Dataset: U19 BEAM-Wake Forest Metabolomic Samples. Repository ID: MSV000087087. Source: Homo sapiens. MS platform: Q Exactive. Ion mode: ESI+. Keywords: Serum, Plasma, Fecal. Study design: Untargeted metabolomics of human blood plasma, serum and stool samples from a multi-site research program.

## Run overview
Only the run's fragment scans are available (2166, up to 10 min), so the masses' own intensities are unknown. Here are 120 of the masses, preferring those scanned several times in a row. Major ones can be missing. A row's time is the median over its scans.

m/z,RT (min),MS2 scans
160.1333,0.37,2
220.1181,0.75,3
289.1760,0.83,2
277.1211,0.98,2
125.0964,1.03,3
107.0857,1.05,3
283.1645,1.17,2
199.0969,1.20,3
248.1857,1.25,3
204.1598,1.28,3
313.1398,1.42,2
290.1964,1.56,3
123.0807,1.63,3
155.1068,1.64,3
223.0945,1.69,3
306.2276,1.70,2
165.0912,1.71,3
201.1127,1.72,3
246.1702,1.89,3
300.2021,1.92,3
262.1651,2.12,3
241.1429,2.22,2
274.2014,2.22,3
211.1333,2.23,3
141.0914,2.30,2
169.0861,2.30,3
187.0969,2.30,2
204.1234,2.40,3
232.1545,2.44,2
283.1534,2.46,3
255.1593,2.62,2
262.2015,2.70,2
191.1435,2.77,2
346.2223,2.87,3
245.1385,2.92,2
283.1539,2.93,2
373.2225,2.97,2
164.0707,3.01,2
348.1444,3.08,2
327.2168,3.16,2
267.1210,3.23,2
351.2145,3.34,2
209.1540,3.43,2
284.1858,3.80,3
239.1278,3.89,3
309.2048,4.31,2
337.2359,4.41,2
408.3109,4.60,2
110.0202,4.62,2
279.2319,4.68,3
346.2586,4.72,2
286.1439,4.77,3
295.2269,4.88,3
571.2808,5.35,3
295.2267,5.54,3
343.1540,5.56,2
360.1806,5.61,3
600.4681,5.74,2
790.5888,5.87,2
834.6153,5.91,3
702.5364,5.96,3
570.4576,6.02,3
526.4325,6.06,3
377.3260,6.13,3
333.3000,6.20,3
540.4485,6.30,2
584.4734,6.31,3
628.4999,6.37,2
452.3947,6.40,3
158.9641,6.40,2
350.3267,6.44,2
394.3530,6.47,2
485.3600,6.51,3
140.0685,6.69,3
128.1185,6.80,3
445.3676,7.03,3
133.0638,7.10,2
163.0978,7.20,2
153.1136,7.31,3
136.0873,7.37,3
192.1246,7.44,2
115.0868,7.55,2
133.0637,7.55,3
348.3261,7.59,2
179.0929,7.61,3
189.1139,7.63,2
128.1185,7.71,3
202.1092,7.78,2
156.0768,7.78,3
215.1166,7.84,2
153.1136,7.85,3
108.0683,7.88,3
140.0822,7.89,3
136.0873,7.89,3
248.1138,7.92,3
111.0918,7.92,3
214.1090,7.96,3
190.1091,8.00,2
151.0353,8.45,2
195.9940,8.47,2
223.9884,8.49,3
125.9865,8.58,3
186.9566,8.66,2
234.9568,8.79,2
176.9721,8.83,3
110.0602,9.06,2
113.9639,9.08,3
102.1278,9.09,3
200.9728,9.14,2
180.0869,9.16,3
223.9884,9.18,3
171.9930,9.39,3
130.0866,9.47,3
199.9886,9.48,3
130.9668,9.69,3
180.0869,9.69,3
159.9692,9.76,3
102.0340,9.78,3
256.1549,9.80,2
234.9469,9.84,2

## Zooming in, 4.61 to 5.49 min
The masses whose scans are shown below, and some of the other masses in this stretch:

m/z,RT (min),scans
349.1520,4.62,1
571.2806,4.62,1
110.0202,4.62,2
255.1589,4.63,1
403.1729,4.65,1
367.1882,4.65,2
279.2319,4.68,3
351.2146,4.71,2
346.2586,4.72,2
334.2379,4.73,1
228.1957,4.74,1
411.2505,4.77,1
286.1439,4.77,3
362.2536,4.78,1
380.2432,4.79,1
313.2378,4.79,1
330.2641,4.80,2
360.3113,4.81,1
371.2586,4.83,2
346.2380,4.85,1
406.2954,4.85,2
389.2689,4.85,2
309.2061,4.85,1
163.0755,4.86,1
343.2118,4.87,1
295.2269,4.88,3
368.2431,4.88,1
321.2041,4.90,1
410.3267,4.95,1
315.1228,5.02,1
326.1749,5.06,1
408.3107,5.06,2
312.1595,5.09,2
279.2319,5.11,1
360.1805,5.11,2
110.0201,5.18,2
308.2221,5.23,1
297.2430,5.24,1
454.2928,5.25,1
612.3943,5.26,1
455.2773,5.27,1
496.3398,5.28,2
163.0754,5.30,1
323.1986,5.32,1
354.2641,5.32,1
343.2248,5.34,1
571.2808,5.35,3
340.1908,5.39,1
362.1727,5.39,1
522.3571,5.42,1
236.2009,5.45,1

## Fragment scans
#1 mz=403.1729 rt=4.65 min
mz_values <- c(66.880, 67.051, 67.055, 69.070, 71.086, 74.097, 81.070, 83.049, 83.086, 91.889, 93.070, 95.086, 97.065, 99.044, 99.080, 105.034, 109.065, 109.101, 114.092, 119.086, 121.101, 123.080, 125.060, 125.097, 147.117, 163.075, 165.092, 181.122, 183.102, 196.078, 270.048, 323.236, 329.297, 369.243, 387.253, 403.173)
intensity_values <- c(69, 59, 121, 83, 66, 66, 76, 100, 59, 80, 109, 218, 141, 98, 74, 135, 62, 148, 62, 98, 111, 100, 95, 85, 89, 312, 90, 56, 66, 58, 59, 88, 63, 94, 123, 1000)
Ion formula probably C20H28NaO7+. (p = 0.63).
Peak formulas, by exact mass: 403.173 = C20H28NaO7+ (precursor); 183.102 = C10H15O3+; 181.122 = C11H17O2+; 165.092 = C10H13O2+; 163.075 = C10H11O2+; 147.117 = C11H15+; 125.097 = C8H13O+; 125.060 = C7H9O2+; 123.080 = C8H11O+; 121.101 = C9H13+; 119.086 = C9H11+; 109.101 = C8H13+; 109.065 = C7H9O+; 105.034 = C7H5O+; 99.080 = C6H11O+; 99.044 = C5H7O2+; 97.065 = C6H9O+; 95.086 = C7H11+; 93.070 = C7H9+; 83.086 = C6H11+; 83.049 = C5H7O+; 81.070 = C6H9+; 71.086 = C5H11+; 69.070 = C5H9+; 67.055 = C5H7+

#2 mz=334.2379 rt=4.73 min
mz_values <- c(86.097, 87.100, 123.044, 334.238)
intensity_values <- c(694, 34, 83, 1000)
Likely formula C20H31NO3 ([M+H]+, ion C20H32NO3+). (p = 0.94).
Chance of each structure for C20H31NO3 [M+H]+: O=C(CCCCCCCCc1ccc(O)c(O)c1)N1CCCCC1 (in silico): 0.22; not listed: 0.78
Peak formulas, by exact mass: 334.238 = C20H32NO3+ (precursor); 123.044 = C7H7O2+; 86.097 = C5H12N+

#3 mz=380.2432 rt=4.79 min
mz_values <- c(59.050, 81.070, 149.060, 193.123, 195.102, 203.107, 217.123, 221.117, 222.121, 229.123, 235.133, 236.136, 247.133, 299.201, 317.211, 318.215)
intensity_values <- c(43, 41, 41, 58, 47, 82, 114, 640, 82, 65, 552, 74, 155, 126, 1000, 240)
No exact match. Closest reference: methyl (4aR)-5,6-dihydroxy-1,1-dimethyl-7-propan-2-yl-2,3,4,9,10,10a-hexahydrophenanthrene-4a-carboxylate, COC(=O)C12CCCC(C)(C)C1CCc1cc(C(C)C)c(O)c(O)c12 ([M+NH4]+ 364.2482), shifted by +15.9949 (+O). (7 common, 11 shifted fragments) So [M+NH4]+ of C21H30O5. Treat the relationship as a lead only.
Peak formulas, by exact mass: 317.211 = C20H29O3+ (CH5NO2 lost); 247.133 = C15H19O3+; 235.133 = C14H19O3+; 221.117 = C13H17O3+; 217.123 = C14H17O2+; 203.107 = C13H15O2+; 195.102 = C11H15O3+; 193.123 = C12H17O2+

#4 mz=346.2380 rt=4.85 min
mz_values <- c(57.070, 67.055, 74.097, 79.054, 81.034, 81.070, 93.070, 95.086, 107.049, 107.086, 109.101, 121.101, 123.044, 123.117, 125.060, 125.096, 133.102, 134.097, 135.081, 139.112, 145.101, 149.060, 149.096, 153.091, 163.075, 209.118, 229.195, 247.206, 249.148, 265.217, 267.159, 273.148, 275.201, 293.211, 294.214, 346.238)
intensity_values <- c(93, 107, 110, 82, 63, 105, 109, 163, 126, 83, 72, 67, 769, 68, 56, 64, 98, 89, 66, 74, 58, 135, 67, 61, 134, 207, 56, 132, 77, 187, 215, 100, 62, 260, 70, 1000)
Likely formula C21H31NO3 ([M+H]+, ion C21H32NO3+). (p = 0.83).
Chance of each structure for C21H31NO3 [M+H]+: CC(C)CNC(=O)C=CC=CCCCCCCc1ccc(O)c(O)c1 (in silico): 0.11; not listed: 0.89
Peak formulas, by exact mass: 346.238 = C21H32NO3+ (precursor); 293.211 = C18H29O3+ (C3H3N lost); 275.201 = C18H27O2+ (C3H5NO lost); 273.148 = C17H21O3+ (C4H11N lost); 265.217 = C17H29O2+ (C4H3NO lost); 249.148 = C15H21O3+ (C6H11N lost); 247.206 = C17H27O+ (C4H5NO2 lost); 229.195 = C17H25+; 209.118 = C12H17O3+; 163.075 = C10H11O2+; 153.091 = C9H13O2+; 149.096 = C10H13O+; 149.060 = C9H9O2+; 145.101 = C11H13+; 139.112 = C9H15O+; 135.081 = C9H11O+; 134.097 = C9H12N+; 133.102 = C10H13+; 125.096 = C8H13O+; 125.060 = C7H9O2+; 123.117 = C9H15+; 123.044 = C7H7O2+; 121.101 = C9H13+; 109.101 = C8H13+; 107.086 = C8H11+; 107.049 = C7H7O+; 95.086 = C7H11+; 93.070 = C7H9+; 81.070 = C6H9+; 81.034 = C5H5O+; 79.054 = C6H7+; 74.097 = C4H12N+; 67.055 = C5H7+; 57.070 = C4H9+

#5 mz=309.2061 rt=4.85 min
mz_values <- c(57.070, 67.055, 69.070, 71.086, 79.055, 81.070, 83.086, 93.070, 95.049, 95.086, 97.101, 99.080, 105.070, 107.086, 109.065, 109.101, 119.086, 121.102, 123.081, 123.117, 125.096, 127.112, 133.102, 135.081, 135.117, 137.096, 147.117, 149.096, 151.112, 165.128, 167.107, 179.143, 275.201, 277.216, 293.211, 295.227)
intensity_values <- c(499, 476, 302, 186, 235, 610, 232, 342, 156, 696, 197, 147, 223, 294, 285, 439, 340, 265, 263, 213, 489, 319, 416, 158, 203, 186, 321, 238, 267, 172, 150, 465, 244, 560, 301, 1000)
Likely formula C18H28O4 ([M+H]+, ion C18H29O4+). (p = 0.75).
Peak formulas, by exact mass: 179.143 = C12H19O+; 167.107 = C10H15O2+; 165.128 = C11H17O+; 151.112 = C10H15O+; 149.096 = C10H13O+; 147.117 = C11H15+; 137.096 = C9H13O+; 135.117 = C10H15+; 135.081 = C9H11O+; 133.102 = C10H13+; 127.112 = C8H15O+; 125.096 = C8H13O+; 123.117 = C9H15+; 123.081 = C8H11O+; 121.102 = C9H13+; 119.086 = C9H11+; 109.101 = C8H13+; 109.065 = C7H9O+; 107.086 = C8H11+; 105.070 = C8H9+; 99.080 = C6H11O+; 97.101 = C7H13+; 95.086 = C7H11+; 95.049 = C6H7O+; 93.070 = C7H9+; 83.086 = C6H11+; 81.070 = C6H9+; 79.055 = C6H7+; 71.086 = C5H11+; 69.070 = C5H9+; 67.055 = C5H7+; 57.070 = C4H9+

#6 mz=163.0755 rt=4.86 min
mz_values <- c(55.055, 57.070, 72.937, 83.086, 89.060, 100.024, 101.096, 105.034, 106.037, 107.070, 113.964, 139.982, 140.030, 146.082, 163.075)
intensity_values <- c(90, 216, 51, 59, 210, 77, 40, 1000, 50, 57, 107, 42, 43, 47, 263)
Likely formula C10H10O2 ([M+H]+, ion C10H11O2+). This scan alone may not settle the call. (p = 0.84).
Chance of each structure for C10H10O2 [M+H]+: Benzoylacetone, CC(=O)CC(=O)c1ccccc1: 0.22; Allyl benzoate, C=CCOC(=O)c1ccccc1: 0.12; 1-(7-methoxycyclohepta-1,3,4,6-tetraen-1-yl)ethanone, COC1=CC=C=CC=C1C(C)=O: 0.04; not listed: 0.62
Peak formulas, by exact mass: 163.075 = C10H11O2+ (precursor); 105.034 = C7H5O+ (C3H6O lost); 55.055 = C4H7+

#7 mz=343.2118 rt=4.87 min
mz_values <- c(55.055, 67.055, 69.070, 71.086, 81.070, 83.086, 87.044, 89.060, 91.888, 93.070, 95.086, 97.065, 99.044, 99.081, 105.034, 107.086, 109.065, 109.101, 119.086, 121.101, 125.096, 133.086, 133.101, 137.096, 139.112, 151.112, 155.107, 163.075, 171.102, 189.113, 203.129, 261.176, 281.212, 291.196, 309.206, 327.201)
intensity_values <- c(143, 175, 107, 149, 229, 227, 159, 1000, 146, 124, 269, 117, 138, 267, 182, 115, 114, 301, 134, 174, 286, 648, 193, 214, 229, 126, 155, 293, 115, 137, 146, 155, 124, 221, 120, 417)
Likely formula C18H30O6 ([M+H]+, ion C18H31O6+). (p = 0.89).
Peak formulas, by exact mass: 281.212 = C17H29O3+ (CH2O3 lost); 203.129 = C10H19O4+; 189.113 = C9H17O4+; 171.102 = C9H15O3+; 163.075 = C10H11O2+; 155.107 = C9H15O2+; 151.112 = C10H15O+; 139.112 = C9H15O+; 137.096 = C9H13O+; 133.101 = C10H13+; 133.086 = C6H13O3+; 125.096 = C8H13O+; 121.101 = C9H13+; 119.086 = C9H11+; 109.101 = C8H13+; 109.065 = C7H9O+; 107.086 = C8H11+; 105.034 = C7H5O+; 99.081 = C6H11O+; 99.044 = C5H7O2+; 97.065 = C6H9O+; 95.086 = C7H11+; 93.070 = C7H9+; 89.060 = C4H9O2+; 87.044 = C4H7O2+; 83.086 = C6H11+; 81.070 = C6H9+; 71.086 = C5H11+; 69.070 = C5H9+; 67.055 = C5H7+; 55.055 = C4H7+

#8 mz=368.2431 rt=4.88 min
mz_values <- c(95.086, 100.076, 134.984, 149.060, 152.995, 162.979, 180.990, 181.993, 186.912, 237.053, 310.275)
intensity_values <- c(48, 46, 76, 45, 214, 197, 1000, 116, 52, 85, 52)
Ion formula probably C20H34NO5+. Much of the strong signal is not assigned to this ion.

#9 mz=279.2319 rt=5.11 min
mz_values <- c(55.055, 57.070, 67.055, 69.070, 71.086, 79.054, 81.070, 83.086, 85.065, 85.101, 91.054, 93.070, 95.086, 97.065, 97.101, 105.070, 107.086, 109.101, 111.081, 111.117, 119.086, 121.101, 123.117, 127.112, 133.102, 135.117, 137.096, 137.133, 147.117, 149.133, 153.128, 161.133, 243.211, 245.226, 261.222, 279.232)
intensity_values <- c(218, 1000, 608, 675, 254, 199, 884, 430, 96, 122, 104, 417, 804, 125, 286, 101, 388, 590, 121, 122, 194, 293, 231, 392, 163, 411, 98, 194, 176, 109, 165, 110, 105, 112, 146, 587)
Composition C18H31O2+; not identified further. (p = 1.00).
Peak formulas, by exact mass: 279.232 = C18H31O2+ (precursor); 261.222 = C18H29O+ (H2O lost); 243.211 = C18H27+ (2 H2O lost); 161.133 = C12H17+; 153.128 = C10H17O+; 149.133 = C11H17+; 147.117 = C11H15+; 137.133 = C10H17+; 137.096 = C9H13O+; 135.117 = C10H15+; 133.102 = C10H13+; 127.112 = C8H15O+; 123.117 = C9H15+; 121.101 = C9H13+; 119.086 = C9H11+; 111.117 = C8H15+; 111.081 = C7H11O+; 109.101 = C8H13+; 107.086 = C8H11+; 105.070 = C8H9+; 97.101 = C7H13+; 97.065 = C6H9O+; 95.086 = C7H11+; 93.070 = C7H9+; 91.054 = C7H7+; 85.101 = C6H13+; 85.065 = C5H9O+; 83.086 = C6H11+; 81.070 = C6H9+; 79.054 = C6H7+; 71.086 = C5H11+; 69.070 = C5H9+; 67.055 = C5H7+; 57.070 = C4H9+; 55.055 = C4H7+

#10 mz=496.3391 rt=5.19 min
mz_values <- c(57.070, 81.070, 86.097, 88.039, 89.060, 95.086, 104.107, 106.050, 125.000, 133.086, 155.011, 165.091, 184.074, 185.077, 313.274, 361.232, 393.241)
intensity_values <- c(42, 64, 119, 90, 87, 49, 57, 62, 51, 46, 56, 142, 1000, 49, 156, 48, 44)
lysophosphatidylcholine; LPC 16:0; C24H50NO7P; [M+H]+.
Peak formulas, by exact mass: 393.241 = C19H38O6P+; 313.274 = C19H37O3+; 184.074 = C5H15NO4P+; 165.091 = C10H13O2+; 155.011 = C3H8O5P+; 125.000 = C2H6O4P+; 106.050 = C3H8NO3+; 104.107 = C5H14NO+; 95.086 = C7H11+; 88.039 = C3H6NO2+; 86.097 = C5H12N+; 81.070 = C6H9+; 57.070 = C4H9+

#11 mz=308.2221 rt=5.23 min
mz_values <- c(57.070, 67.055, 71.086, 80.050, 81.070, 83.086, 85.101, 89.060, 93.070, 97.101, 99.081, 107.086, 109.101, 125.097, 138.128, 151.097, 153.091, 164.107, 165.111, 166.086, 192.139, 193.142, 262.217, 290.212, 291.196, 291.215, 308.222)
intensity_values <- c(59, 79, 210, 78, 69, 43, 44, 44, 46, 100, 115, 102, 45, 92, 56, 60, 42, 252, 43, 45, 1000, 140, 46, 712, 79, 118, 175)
Composition C18H30NO3+; not identified further. (p = 0.99).
Peak formulas, by exact mass: 308.222 = C18H30NO3+ (precursor); 291.196 = C18H27O3+ (NH3 lost); 290.212 = C18H28NO2+ (H2O lost); 262.217 = C17H28NO+ (CH2O2 lost); 192.139 = C12H18NO+; 166.086 = C9H12NO2+; 164.107 = C10H14NO+; 153.091 = C9H13O2+; 138.128 = C9H16N+; 125.097 = C8H13O+; 109.101 = C8H13+; 107.086 = C8H11+; 99.081 = C6H11O+; 97.101 = C7H13+; 93.070 = C7H9+; 85.101 = C6H13+; 83.086 = C6H11+; 81.070 = C6H9+; 80.050 = C5H6N+; 71.086 = C5H11+; 67.055 = C5H7+; 57.070 = C4H9+

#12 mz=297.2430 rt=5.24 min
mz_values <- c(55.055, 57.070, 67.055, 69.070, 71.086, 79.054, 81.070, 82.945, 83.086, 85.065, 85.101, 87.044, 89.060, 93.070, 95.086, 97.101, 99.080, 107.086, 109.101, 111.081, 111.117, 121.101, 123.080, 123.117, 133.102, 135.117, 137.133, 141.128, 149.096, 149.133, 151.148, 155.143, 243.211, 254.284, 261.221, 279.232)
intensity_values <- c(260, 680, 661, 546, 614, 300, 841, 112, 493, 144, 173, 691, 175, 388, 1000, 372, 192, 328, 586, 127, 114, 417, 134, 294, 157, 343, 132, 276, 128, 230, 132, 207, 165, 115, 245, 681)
Composition C18H33O3+; not identified further. (p = 1.00).
Peak formulas, by exact mass: 279.232 = C18H31O2+ (H2O lost); 261.221 = C18H29O+ (2 H2O lost); 243.211 = C18H27+ (3 H2O lost); 155.143 = C10H19O+; 151.148 = C11H19+; 149.133 = C11H17+; 149.096 = C10H13O+; 141.128 = C9H17O+; 137.133 = C10H17+; 135.117 = C10H15+; 133.102 = C10H13+; 123.117 = C9H15+; 123.080 = C8H11O+; 121.101 = C9H13+; 111.117 = C8H15+; 111.081 = C7H11O+; 109.101 = C8H13+; 107.086 = C8H11+; 99.080 = C6H11O+; 97.101 = C7H13+; 95.086 = C7H11+; 93.070 = C7H9+; 87.044 = C4H7O2+; 85.101 = C6H13+; 85.065 = C5H9O+; 83.086 = C6H11+; 81.070 = C6H9+; 79.054 = C6H7+; 71.086 = C5H11+; 69.070 = C5H9+; 67.055 = C5H7+; 57.070 = C4H9+; 55.055 = C4H7+

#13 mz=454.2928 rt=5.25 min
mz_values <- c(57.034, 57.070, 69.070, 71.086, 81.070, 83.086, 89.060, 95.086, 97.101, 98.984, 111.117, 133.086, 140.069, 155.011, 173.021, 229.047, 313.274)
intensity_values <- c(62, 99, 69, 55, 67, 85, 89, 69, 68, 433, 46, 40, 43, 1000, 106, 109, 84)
Composition C21H45NO7P+; not identified further. This scan alone may not settle the call. (p = 0.98).
Peak formulas, by exact mass: 313.274 = C19H37O3+; 229.047 = C6H14O7P+; 173.021 = C3H10O6P+; 155.011 = C3H8O5P+; 133.086 = C6H13O3+; 111.117 = C8H15+; 98.984 = H4O4P+; 97.101 = C7H13+; 95.086 = C7H11+; 89.060 = C4H9O2+; 83.086 = C6H11+; 81.070 = C6H9+; 71.086 = C5H11+; 69.070 = C5H9+; 57.070 = C4H9+; 57.034 = C3H5O+

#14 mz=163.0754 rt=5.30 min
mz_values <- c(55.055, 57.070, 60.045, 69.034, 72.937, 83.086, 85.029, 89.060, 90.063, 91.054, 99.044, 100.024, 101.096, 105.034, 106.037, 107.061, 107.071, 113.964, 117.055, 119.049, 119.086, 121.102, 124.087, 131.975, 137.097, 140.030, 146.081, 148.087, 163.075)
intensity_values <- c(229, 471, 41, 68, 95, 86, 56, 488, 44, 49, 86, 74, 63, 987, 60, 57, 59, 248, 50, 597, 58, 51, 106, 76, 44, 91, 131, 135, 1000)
Likely formula C10H10O2 ([M+H]+, ion C10H11O2+). (p = 0.93).
Chance of each structure for C10H10O2 [M+H]+: Benzoylacetone, CC(=O)CC(=O)c1ccccc1: 0.18; Allyl benzoate, C=CCOC(=O)c1ccccc1: 0.18; not listed: 0.64
Peak formulas, by exact mass: 163.075 = C10H11O2+ (precursor); 119.086 = C9H11+ (CO2 lost); 119.049 = C8H7O+ (C2H4O lost); 105.034 = C7H5O+ (C3H6O lost); 99.044 = C5H7O2+ (C5H4 lost); 91.054 = C7H7+ (C3H4O2 lost); 85.029 = C4H5O2+ (C6H6 lost); 69.034 = C4H5O+ (C6H6O lost); 55.055 = C4H7+

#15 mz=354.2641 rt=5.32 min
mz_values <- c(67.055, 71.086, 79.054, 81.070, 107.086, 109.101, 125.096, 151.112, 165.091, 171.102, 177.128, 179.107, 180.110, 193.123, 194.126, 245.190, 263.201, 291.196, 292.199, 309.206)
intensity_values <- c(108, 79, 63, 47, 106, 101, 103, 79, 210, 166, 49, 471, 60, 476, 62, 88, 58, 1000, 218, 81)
Likely formula C20H32O4 ([M+NH4]+, ion C20H36NO4+). (p = 0.97).
Chance of each structure for C20H32O4 [M+NH4]+: CCCCCc1ccc(C(=O)CCCCCCCC(=O)OCC)o1 (in silico): 0.11; not listed: 0.89
Peak formulas, by exact mass: 309.206 = C18H29O4+ (C2H7N lost); 291.196 = C18H27O3+; 263.201 = C17H27O2+ (C3H9NO2 lost); 245.190 = C17H25O+; 193.123 = C12H17O2+; 179.107 = C11H15O2+; 177.128 = C12H17O+; 171.102 = C9H15O3+; 165.091 = C10H13O2+; 151.112 = C10H15O+; 125.096 = C8H13O+; 109.101 = C8H13+; 107.086 = C8H11+; 81.070 = C6H9+; 79.054 = C6H7+; 71.086 = C5H11+; 67.055 = C5H7+

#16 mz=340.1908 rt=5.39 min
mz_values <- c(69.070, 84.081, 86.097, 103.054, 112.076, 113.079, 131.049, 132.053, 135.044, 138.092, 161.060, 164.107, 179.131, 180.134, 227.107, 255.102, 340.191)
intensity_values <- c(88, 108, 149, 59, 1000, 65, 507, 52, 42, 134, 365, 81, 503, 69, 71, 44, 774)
Composition C21H26NO3+; not identified further. (p = 0.99).
Peak formulas, by exact mass: 340.191 = C21H26NO3+ (precursor); 255.102 = C16H15O3+ (C5H11N lost); 227.107 = C15H15O2+; 179.131 = C11H17NO+•; 164.107 = C10H14NO+; 161.060 = C10H9O2+; 138.092 = C8H12NO+; 135.044 = C8H7O2+; 131.049 = C9H7O+; 112.076 = C6H10NO+; 103.054 = C8H7+; 86.097 = C5H12N+; 84.081 = C5H10N+; 69.070 = C5H9+

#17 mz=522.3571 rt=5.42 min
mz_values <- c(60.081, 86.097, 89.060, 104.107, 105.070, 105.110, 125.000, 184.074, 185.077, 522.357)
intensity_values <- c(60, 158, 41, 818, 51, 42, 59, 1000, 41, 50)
Fragments are those of a lysophosphatidylcholine. Mass fits LPC 18:1, C26H52NO7P, as [M+H]+.
Peak formulas, by exact mass: 522.357 = C26H53NO7P+ (precursor); 184.074 = C5H15NO4P+; 125.000 = C2H6O4P+; 105.070 = C8H9+; 104.107 = C5H14NO+; 86.097 = C5H12N+; 60.081 = C3H10N+

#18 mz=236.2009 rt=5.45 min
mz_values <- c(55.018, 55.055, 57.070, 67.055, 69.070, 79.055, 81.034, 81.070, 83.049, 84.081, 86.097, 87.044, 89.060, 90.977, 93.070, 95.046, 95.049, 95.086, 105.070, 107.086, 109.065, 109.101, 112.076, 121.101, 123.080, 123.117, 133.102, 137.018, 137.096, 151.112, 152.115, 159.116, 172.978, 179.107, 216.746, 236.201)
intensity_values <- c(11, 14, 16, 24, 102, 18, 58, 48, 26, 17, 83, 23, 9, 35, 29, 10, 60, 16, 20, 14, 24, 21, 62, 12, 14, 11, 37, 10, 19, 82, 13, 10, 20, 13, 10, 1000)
Probably FA 10:2 amide of piperidine, C15H25NO, as [M+H]+. (p = 0.79).
Peak formulas, by exact mass: 236.201 = C15H26NO+ (precursor); 151.112 = C10H15O+ (C5H11N lost); 137.096 = C9H13O+ (C6H13N lost); 133.102 = C10H13+; 123.117 = C9H15+; 123.080 = C8H11O+; 121.101 = C9H13+; 112.076 = C6H10NO+; 109.101 = C8H13+; 109.065 = C7H9O+; 107.086 = C8H11+; 105.070 = C8H9+; 95.086 = C7H11+; 95.049 = C6H7O+; 93.070 = C7H9+; 86.097 = C5H12N+; 84.081 = C5H10N+; 83.049 = C5H7O+; 81.070 = C6H9+; 81.034 = C5H5O+; 79.055 = C6H7+; 69.070 = C5H9+; 67.055 = C5H7+; 57.070 = C4H9+; 55.055 = C4H7+; 55.018 = C3H3O+

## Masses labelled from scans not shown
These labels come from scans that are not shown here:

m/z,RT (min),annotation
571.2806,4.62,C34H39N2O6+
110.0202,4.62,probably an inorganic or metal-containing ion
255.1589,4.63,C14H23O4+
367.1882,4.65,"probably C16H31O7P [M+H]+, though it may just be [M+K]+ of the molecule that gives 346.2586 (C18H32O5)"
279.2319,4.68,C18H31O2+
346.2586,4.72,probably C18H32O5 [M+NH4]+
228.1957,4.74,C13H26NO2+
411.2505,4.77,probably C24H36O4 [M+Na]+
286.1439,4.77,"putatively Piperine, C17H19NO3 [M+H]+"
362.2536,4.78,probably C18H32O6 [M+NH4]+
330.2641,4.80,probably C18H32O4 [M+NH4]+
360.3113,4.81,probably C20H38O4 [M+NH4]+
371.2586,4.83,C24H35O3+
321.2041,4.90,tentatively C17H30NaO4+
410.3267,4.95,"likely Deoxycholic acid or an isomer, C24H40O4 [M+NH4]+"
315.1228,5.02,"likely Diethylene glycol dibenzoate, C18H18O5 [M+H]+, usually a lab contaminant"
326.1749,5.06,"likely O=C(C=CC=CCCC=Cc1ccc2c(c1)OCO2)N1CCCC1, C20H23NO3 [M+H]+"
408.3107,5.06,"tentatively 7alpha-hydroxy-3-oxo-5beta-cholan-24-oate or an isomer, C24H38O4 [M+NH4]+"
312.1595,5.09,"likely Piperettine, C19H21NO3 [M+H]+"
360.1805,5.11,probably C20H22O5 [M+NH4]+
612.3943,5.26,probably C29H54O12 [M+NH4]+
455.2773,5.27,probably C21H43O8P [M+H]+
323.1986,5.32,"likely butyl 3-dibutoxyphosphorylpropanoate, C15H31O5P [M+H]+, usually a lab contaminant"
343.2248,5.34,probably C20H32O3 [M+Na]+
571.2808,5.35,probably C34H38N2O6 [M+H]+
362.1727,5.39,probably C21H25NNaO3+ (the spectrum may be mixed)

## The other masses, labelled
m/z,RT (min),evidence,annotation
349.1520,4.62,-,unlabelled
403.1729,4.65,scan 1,tentatively C20H28NaO7+
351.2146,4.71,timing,probably [M+Na]+ of the molecule that gives 346.2586 (C18H32O5)
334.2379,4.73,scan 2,probably C20H31NO3 [M+H]+
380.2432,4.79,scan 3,probably C21H30O5 [M+NH4]+
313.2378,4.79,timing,probably [M+H]+ of the molecule that gives 330.2641 (C18H32O4)
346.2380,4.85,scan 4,probably C21H31NO3 [M+H]+
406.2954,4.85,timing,probably [M+NH4]+ of the molecule that gives 411.2505 (C24H36O4)
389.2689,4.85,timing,probably [M+H]+ of the molecule that gives 411.2505 (C24H36O4)
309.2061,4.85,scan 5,probably C18H28O4 [M+H]+
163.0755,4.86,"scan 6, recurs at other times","probably C10H10O2 [M+H]+ (perhaps background, or a peak's tail)"
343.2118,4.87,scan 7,probably C18H30O6 [M+H]+
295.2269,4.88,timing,probably [M+H-H2O]+ of the molecule that gives 330.2641 (C18H32O4)
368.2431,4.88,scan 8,tentatively C20H34NO5+ (the spectrum may be mixed)
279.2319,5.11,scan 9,C18H31O2+
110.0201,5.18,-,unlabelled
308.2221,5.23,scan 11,C18H30NO3+
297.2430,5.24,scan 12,C18H33O3+
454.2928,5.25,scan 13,probably C21H45NO7P+
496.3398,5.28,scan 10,"LPC 16:0, C24H50NO7P [M+H]+"
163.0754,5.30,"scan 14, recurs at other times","probably C10H10O2 [M+H]+ (perhaps background, or a peak's tail)"
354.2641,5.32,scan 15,probably C20H32O4 [M+NH4]+
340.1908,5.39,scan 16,C21H26NO3+
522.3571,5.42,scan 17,"LPC 18:1, C26H52NO7P [M+H]+"
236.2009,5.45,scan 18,"likely FA 10:2 amide of piperidine, C15H25NO [M+H]+"

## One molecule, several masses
- At 4.72 min, 2 masses probably come from one molecule, C18H32O5: 346.2586 [M+NH4]+ and 351.2146 [M+Na]+.
- At 4.77 min, 3 masses probably come from one molecule, C24H36O4: 411.2505 [M+Na]+, 389.2689 [M+H]+ and 406.2954 [M+NH4]+.
- At 4.80 min, 3 masses probably come from one molecule, C18H32O4: 330.2641 [M+NH4]+, 313.2378 [M+H]+ and 295.2269 [M+H-H2O]+.